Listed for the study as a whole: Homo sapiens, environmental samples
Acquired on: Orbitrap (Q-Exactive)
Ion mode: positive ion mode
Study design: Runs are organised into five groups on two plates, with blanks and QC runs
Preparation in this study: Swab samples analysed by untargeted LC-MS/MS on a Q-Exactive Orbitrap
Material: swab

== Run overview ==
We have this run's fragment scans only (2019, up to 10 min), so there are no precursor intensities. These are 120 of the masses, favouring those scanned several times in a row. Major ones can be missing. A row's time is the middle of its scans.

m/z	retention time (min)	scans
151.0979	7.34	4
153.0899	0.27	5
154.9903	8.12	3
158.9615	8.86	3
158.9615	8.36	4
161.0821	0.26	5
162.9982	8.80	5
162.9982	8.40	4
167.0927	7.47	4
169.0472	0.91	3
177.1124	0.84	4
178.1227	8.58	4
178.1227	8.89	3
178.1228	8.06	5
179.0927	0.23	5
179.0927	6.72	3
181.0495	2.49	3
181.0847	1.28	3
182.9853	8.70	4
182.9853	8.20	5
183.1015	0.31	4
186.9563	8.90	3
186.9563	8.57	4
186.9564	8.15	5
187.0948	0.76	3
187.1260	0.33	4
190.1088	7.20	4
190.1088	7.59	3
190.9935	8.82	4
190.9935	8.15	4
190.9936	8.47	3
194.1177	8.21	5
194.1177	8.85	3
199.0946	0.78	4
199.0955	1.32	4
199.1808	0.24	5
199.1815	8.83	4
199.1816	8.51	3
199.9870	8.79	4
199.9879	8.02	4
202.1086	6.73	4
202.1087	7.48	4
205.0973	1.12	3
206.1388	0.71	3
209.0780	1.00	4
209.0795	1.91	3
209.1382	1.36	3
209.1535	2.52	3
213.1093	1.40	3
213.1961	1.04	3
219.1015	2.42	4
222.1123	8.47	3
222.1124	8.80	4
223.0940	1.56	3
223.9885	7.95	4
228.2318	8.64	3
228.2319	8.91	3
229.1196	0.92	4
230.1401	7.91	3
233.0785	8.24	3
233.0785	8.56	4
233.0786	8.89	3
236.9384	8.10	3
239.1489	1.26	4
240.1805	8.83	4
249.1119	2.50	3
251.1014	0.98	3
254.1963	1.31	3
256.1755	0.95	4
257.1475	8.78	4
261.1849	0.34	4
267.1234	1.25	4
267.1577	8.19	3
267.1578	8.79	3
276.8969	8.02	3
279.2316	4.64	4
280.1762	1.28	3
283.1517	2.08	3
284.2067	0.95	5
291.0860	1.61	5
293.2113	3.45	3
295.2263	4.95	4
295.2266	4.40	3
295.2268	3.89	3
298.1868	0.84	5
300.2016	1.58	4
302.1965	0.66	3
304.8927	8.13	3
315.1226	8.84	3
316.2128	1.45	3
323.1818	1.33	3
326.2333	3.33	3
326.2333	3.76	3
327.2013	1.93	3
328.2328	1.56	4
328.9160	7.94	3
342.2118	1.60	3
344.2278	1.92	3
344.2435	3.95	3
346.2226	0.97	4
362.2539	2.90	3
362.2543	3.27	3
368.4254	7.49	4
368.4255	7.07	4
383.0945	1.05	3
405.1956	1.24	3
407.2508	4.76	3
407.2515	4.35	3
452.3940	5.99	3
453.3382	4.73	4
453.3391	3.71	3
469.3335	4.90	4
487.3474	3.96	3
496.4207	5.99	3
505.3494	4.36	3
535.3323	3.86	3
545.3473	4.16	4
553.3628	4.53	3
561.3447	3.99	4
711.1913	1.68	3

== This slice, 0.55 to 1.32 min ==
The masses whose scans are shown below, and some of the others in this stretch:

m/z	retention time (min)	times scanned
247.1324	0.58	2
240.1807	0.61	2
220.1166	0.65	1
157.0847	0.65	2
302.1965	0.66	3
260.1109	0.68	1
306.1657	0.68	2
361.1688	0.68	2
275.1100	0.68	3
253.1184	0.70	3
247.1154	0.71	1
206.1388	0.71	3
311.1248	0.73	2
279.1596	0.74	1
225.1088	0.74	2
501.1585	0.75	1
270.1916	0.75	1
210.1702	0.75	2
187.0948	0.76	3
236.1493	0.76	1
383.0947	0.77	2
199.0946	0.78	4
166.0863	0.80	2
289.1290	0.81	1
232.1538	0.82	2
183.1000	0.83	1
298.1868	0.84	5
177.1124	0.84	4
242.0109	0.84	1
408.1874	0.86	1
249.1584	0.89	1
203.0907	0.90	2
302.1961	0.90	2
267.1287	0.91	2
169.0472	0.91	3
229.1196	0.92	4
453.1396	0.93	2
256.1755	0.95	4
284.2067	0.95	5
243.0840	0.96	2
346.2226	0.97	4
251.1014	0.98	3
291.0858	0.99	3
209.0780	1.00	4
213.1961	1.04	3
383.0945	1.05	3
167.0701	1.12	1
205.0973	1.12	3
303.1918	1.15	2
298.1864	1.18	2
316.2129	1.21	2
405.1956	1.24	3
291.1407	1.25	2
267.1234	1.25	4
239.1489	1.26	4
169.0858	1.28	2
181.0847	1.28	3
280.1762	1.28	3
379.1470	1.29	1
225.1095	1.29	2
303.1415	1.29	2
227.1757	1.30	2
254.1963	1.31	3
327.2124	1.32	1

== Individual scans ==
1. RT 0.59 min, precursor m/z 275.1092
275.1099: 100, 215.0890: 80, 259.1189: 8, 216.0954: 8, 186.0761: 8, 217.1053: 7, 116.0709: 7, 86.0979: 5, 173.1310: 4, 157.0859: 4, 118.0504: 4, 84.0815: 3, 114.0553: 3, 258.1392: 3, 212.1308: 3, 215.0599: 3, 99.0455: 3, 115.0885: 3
Ion formula probably C10H20NaO7+. This scan alone may not settle the call.
Annotated peaks: 157.0859 C8H13O3+; 215.0890 C8H16NaO5+ (C2H4O2 lost); 217.1053 C8H18NaO5+ (C2H2O2 lost); 275.1099 C10H20NaO7+ (precursor)

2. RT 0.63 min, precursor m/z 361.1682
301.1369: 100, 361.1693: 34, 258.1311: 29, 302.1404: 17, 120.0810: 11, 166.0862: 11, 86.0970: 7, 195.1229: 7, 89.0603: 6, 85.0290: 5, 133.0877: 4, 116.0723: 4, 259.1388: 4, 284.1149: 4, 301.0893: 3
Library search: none. No formula scored well. Small ions: 120.0810 C8H10N+, 89.0603 C4H9O2+, 86.0970 C5H12N+.

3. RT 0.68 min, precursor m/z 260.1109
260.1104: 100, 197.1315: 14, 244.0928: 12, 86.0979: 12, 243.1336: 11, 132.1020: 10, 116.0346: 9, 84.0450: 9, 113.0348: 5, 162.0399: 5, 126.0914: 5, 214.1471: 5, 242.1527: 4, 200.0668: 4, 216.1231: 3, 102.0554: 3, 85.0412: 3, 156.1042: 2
Ion formula probably C9H19NNaO6+. This ion alone may not settle the call.

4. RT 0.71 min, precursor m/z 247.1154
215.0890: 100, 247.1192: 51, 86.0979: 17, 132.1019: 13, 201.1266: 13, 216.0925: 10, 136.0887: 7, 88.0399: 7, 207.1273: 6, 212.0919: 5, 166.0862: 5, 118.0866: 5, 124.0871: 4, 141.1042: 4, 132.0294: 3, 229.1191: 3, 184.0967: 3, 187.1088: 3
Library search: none. No formula scored well. Losses from the precursor: CH4O to 215.0890. Small ions: 88.0399 C3H6NO2+.

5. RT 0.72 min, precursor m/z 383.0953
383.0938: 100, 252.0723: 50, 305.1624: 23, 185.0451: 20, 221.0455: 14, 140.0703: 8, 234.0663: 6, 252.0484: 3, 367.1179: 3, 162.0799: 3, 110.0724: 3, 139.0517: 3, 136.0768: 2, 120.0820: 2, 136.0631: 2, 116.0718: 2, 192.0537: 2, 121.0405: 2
Ion formula probably C15H20NaO10+.

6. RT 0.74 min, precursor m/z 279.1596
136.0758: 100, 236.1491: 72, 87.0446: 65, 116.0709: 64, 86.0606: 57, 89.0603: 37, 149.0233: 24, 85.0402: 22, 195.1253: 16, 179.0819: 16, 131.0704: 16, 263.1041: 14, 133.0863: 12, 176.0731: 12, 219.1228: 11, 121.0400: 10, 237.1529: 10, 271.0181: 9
Ion C16H23O4+, likely [M+H]+ of C16H22O4; structure open. Some main peaks are unassigned, so the spectrum may be mixed.

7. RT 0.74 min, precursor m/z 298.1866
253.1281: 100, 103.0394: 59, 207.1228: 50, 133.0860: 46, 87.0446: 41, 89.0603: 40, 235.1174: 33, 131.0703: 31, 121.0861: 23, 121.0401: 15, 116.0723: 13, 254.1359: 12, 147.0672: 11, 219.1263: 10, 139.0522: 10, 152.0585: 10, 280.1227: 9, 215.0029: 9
Ion C12H28NO7+, likely [M+NH4]+ of C12H24O7; structure open. This scan alone may not settle the call.
Annotated peaks: 87.0446 C4H7O2+; 89.0603 C4H9O2+; 103.0394 C4H7O3+; 121.0861 C5H13O3+; 131.0703 C6H11O3+; 207.1228 C9H19O5+ (C3H9NO2 lost); 235.1174 C10H19O6+; 253.1281 C10H21O7+ (C2H7N lost)
Candidates for C12H24O7 [M+NH4]+, with the chance of each: CCOC(=O)COCCOCCOCCOCCO (39%); something else (61%)

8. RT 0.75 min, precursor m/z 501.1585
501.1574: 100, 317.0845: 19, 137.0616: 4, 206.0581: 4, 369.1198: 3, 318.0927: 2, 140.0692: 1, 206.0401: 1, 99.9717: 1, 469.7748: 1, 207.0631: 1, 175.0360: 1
[M+Na]+ of C20H30O13; a weak lead is COc1cc(OC)c(OC2OC(COC3OCC(O)(CO)C3O)C(O)C(O)C2O)c(OC)c1 or something close to it. Likely class: Organooxygen compounds.
Annotated peaks: 206.0581 C11H10O4+•; 317.0845 C11H18NaO9+; 369.1198 C17H21O9+; 501.1574 C20H30NaO13+ (precursor)

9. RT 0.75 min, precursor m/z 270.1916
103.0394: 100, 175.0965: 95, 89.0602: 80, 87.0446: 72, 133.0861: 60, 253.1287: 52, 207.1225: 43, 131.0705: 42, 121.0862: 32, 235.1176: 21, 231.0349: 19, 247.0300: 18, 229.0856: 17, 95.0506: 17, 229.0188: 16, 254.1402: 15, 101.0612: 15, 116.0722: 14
Ion C11H28NO6+, likely [M+NH4]+ of C11H24O6; structure open.
Annotated peaks: 87.0446 C4H7O2+; 89.0602 C4H9O2+; 103.0394 C4H7O3+; 121.0862 C5H13O3+; 131.0705 C6H11O3+; 175.0965 C8H15O4+; 207.1225 C9H19O5+

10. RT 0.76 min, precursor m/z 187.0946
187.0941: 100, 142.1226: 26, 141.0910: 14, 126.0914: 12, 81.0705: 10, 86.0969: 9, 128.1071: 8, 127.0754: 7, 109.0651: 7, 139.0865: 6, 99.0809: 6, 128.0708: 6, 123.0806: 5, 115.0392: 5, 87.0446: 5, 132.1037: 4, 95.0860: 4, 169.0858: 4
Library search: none. No formula scored well. Small ions: 141.0910 C8H13O2+, 128.0708 C6H10NO2+, 127.0754 C7H11O2+, 115.0392 C5H7O3+.

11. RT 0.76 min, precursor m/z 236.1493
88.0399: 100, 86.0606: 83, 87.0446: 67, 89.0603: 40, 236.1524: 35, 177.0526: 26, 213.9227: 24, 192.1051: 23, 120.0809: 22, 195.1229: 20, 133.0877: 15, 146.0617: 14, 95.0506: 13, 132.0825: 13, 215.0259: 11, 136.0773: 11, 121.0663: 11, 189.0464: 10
Ion C10H22NO5+, likely [M+H]+ of C10H21NO5; structure open.
Annotated peaks: 86.0606 C4H8NO+; 87.0446 C4H7O2+; 88.0399 C3H6NO2+; 89.0603 C4H9O2+; 120.0809 C8H10N+; 195.1229 C8H19O5+ (C2H3N lost); 236.1524 C10H22NO5+ (precursor)

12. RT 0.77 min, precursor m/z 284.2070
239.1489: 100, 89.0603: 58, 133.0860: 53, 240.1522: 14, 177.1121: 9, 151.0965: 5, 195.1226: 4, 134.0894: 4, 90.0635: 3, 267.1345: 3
Tentatively 3,6,9,12,15-Pentaoxaheptadecan-1-ol, CCOCCOCCOCCOCCOCCO (C12H26O6, [M+NH4]+). Likely class: Organooxygen compounds.
Annotated peaks: 89.0603 C4H9O2+; 151.0965 C6H15O4+; 195.1226 C8H19O5+ (C4H11NO lost); 239.1489 C10H23O6+ (C2H7N lost)
Candidates for C12H26O6 [M+NH4]+, with the chance of each: 3,6,9,12,15-Pentaoxaheptadecan-1-ol, CCOCCOCCOCCOCCOCCO (55%); something else (45%)

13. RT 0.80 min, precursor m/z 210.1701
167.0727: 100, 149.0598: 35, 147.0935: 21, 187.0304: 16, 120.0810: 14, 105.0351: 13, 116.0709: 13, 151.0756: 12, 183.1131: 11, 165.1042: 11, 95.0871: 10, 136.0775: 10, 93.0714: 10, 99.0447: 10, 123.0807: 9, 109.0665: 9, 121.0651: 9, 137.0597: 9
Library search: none. No formula scored well.

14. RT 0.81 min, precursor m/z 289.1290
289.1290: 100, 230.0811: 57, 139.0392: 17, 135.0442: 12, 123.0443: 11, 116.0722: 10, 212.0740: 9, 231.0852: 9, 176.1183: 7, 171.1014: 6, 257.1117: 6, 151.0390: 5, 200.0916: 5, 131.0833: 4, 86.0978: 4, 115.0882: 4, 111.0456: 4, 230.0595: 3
Ion C14H17N4O3+, likely [M+H]+ of C14H16N4O3; structure open.
Annotated peaks: 123.0443 C7H7O2+; 135.0442 C8H7O2+; 139.0392 C7H7O3+; 151.0390 C8H7O3+; 176.1183 C10H14N3+; 230.0811 C13H12NO3+ (CH5N3 lost); 289.1290 C14H17N4O3+ (precursor)

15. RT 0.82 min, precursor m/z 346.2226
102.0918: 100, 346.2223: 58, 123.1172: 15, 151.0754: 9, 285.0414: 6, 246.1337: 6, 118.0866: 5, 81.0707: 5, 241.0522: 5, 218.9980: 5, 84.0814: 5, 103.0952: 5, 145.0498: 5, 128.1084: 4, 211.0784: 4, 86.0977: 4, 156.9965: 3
Ion formula probably C17H32NO6+.
Annotated peaks: 81.0707 C6H9+; 84.0814 C5H10N+; 102.0918 C5H12NO+; 118.0866 C5H12NO2+; 123.1172 C9H15+; 145.0498 C6H9O4+; 151.0754 C9H11O2+; 246.1337 C11H20NO5+; 346.2223 C17H32NO6+ (precursor)

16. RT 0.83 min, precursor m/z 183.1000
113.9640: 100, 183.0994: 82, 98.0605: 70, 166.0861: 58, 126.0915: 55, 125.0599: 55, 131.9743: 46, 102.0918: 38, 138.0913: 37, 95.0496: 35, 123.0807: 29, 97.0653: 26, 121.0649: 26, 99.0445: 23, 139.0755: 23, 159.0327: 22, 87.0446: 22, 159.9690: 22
The ion is C6H11N6O+. Possibly formed in the source. Some main peaks are unassigned, so the spectrum may be mixed.

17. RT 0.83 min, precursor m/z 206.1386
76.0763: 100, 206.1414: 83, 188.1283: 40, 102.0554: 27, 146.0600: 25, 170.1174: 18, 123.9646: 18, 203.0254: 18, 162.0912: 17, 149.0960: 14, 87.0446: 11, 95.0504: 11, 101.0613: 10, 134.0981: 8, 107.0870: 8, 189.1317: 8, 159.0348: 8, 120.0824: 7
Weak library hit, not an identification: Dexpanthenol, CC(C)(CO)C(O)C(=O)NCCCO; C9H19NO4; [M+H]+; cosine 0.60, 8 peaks. Formula candidates: C9H20NO4+, score 0.89. If right, neutral C9H19NO4, [M+H]+. Under C9H20NO4+: peaks explained: 188.1283 C9H18NO3+, 170.1174 C9H16NO2+, 102.0554 C4H8NO2+, 87.0446 C4H7O2+, 76.0763 C3H10NO+. Losses from the precursor: H2O to 188.1283, 2 H2O to 170.1174.

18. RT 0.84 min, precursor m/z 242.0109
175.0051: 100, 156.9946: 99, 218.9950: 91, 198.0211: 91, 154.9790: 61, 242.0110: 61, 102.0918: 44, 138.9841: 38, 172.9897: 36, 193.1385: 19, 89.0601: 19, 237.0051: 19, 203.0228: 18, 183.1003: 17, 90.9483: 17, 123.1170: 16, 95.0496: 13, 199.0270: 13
Reads as iron adduct ion (FeC8H12NO4+).

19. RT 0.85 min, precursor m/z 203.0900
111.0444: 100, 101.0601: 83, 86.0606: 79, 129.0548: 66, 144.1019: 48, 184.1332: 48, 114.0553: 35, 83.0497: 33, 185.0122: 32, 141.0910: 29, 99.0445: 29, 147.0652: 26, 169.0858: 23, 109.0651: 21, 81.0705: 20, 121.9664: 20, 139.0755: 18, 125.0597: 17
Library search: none. No formula scored well. Losses from the precursor: CH2O2 + H2O to 139.0755. Small ions: 141.0910 C8H13O2+, 129.0548 C6H9O3+, 125.0597 C7H9O2+, 111.0444 C6H7O2+, 109.0651 C7H9O+, 101.0601 C5H9O2+, 99.0445 C5H7O2+, 86.0606 C4H8NO+, 83.0497 C5H7O+, 81.0705 C6H9+.

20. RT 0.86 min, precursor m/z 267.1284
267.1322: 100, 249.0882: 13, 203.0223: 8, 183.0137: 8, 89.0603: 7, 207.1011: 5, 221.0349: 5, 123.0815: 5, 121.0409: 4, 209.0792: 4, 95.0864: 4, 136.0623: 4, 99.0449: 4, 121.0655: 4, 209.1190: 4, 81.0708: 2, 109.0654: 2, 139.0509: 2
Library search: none. No formula scored well. Small ions: 121.0655 C8H9O+, 109.0654 C7H9O+, 89.0603 C4H9O2+.

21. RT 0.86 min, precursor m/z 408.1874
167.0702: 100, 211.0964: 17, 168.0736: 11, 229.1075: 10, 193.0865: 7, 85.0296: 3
[M+NH4]+ of C17H26O10; a weak lead is COc1cc(CC(O)CO)cc(OC)c1OC1OC(CO)C(O)C(O)C1O or something close to it.
Annotated peaks: 167.0702 C9H11O3+; 193.0865 C11H13O3+; 211.0964 C11H15O4+; 229.1075 C11H17O5+

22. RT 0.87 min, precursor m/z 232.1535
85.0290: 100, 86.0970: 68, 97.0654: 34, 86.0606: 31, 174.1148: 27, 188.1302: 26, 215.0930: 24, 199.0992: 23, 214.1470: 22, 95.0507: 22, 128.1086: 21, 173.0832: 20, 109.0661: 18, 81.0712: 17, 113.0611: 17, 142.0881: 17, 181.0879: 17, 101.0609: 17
Ion formula probably C11H22NO4+.

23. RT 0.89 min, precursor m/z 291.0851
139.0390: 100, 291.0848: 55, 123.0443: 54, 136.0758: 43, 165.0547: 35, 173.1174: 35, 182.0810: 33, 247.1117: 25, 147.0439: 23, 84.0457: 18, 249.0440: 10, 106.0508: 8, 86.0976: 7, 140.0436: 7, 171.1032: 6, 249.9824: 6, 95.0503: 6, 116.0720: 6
Tentatively epicatechin, Oc1cc(O)c2c(c1)OC(c1ccc(O)c(O)c1)C(O)C2 (C15H14O6, [M+H]+). This scan alone may not settle the call.
Annotated peaks: 95.0503 C6H7O+; 123.0443 C7H7O2+; 139.0390 C7H7O3+; 147.0439 C9H7O2+; 165.0547 C9H9O3+; 291.0848 C15H15O6+ (precursor)
Candidates for C15H14O6 [M+H]+, with the chance of each: epicatechin, Oc1cc(O)c2c(c1)OC(c1ccc(O)c(O)c1)C(O)C2 (56%); Oc1cc(O)c(CC2OC2c2ccc(O)c(O)c2)c(O)c1 (3%); 2-(2,3-dihydroxyphenyl)-3,4-dihydro-2H-chromene-3,5,7-triol, Oc1cc(O)c2c(c1)OC(c1cccc(O)c1O)C(O)C2 (3%); something else (38%)

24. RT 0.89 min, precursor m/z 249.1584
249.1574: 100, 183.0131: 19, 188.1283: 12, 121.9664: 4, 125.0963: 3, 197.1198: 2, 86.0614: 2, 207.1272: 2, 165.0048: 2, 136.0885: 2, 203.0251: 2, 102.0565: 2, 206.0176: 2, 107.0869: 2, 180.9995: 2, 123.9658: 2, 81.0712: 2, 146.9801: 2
Ion formula probably C12H22N2NaO2+. This scan alone may not settle the call.

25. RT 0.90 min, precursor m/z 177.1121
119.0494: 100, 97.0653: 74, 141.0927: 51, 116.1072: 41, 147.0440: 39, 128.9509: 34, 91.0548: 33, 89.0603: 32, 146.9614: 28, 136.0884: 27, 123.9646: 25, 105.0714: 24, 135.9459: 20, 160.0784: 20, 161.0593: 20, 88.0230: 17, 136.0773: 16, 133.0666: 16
Ion C8H17O4+, likely [M+H]+ of C8H16O4; structure open. Some main peaks are unassigned, so the spectrum may be mixed.

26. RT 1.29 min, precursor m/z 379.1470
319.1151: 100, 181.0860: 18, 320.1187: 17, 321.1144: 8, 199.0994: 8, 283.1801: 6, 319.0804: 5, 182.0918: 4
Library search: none. Formula candidates: C16H24N2NaO7+, score 0.15.

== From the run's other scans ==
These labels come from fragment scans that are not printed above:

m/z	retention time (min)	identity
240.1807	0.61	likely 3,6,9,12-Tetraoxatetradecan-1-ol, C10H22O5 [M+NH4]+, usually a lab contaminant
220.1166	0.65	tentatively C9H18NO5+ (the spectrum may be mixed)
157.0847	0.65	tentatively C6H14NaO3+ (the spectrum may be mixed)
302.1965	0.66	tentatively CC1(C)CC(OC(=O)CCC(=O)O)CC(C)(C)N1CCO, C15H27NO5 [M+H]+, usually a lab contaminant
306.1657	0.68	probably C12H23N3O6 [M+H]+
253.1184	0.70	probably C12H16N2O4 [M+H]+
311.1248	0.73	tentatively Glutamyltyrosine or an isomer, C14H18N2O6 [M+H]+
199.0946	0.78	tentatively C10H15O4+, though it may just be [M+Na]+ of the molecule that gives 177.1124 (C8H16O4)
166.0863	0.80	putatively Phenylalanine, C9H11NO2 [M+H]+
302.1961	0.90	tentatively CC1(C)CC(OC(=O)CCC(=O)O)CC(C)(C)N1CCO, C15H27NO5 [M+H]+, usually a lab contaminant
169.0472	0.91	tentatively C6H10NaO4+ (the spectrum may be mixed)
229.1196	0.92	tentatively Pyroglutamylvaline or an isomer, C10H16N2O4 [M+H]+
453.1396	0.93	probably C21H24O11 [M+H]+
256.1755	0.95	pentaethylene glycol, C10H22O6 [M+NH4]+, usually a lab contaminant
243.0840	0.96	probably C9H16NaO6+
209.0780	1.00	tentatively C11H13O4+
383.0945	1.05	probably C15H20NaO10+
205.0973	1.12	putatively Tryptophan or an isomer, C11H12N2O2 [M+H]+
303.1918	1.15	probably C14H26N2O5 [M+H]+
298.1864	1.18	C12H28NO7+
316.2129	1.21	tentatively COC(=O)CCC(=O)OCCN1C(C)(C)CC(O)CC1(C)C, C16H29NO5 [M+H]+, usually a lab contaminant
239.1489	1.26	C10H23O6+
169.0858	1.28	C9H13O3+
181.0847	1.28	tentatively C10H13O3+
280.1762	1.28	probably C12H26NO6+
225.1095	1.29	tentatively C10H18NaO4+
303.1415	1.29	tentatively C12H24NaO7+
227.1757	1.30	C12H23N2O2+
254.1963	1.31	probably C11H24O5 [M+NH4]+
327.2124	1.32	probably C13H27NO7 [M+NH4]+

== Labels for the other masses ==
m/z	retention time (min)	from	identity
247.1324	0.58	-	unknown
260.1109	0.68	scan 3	tentatively C9H19NNaO6+
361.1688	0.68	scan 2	unknown
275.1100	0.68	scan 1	tentatively C10H20NaO7+
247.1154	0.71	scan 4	unknown
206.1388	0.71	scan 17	unknown
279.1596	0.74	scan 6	probably C16H22O4 [M+H]+ (the spectrum may be mixed)
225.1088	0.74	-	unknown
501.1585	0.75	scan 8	tentatively COc1cc(OC)c(OC2OC(COC3OCC(O)(CO)C3O)C(O)C(O)C2O)c(OC)c1 or an isomer, C20H30O13 [M+Na]+
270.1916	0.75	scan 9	probably C11H24O6 [M+NH4]+
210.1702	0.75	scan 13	unknown
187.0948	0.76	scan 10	unknown
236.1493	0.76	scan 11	probably C10H21NO5 [M+H]+
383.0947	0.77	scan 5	tentatively C15H20NaO10+
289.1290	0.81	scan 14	probably C14H16N4O3 [M+H]+
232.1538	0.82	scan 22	tentatively C11H22NO4+
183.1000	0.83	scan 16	probably C6H11N6O+ (the spectrum may be mixed)
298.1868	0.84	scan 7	probably C12H24O7 [M+NH4]+
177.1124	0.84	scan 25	probably C8H16O4 [M+H]+ (the spectrum may be mixed)
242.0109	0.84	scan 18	probably an iron adduct ion
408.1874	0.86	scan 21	tentatively COc1cc(CC(O)CO)cc(OC)c1OC1OC(CO)C(O)C(O)C1O or an isomer, C17H26O10 [M+NH4]+
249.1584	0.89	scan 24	tentatively C12H22N2NaO2+
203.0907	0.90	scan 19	unknown
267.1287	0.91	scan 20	unknown
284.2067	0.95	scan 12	tentatively 3,6,9,12,15-Pentaoxaheptadecan-1-ol, C12H26O6 [M+NH4]+, usually a lab contaminant
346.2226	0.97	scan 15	tentatively C17H32NO6+
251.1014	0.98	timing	probably [M+Na]+ of the molecule that gives 229.1196 (tentatively Pyroglutamylvaline or an isomer)
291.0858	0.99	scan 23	tentatively epicatechin, C15H14O6 [M+H]+
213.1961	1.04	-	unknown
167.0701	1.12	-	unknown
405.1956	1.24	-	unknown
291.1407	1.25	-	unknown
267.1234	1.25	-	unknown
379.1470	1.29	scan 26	unknown

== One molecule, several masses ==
- At 0.92 min, 2 masses probably come from one molecule, tentatively Pyroglutamylvaline or an isomer (C10H16N2O4): 229.1196 [M+H]+ and 251.1014 [M+Na]+.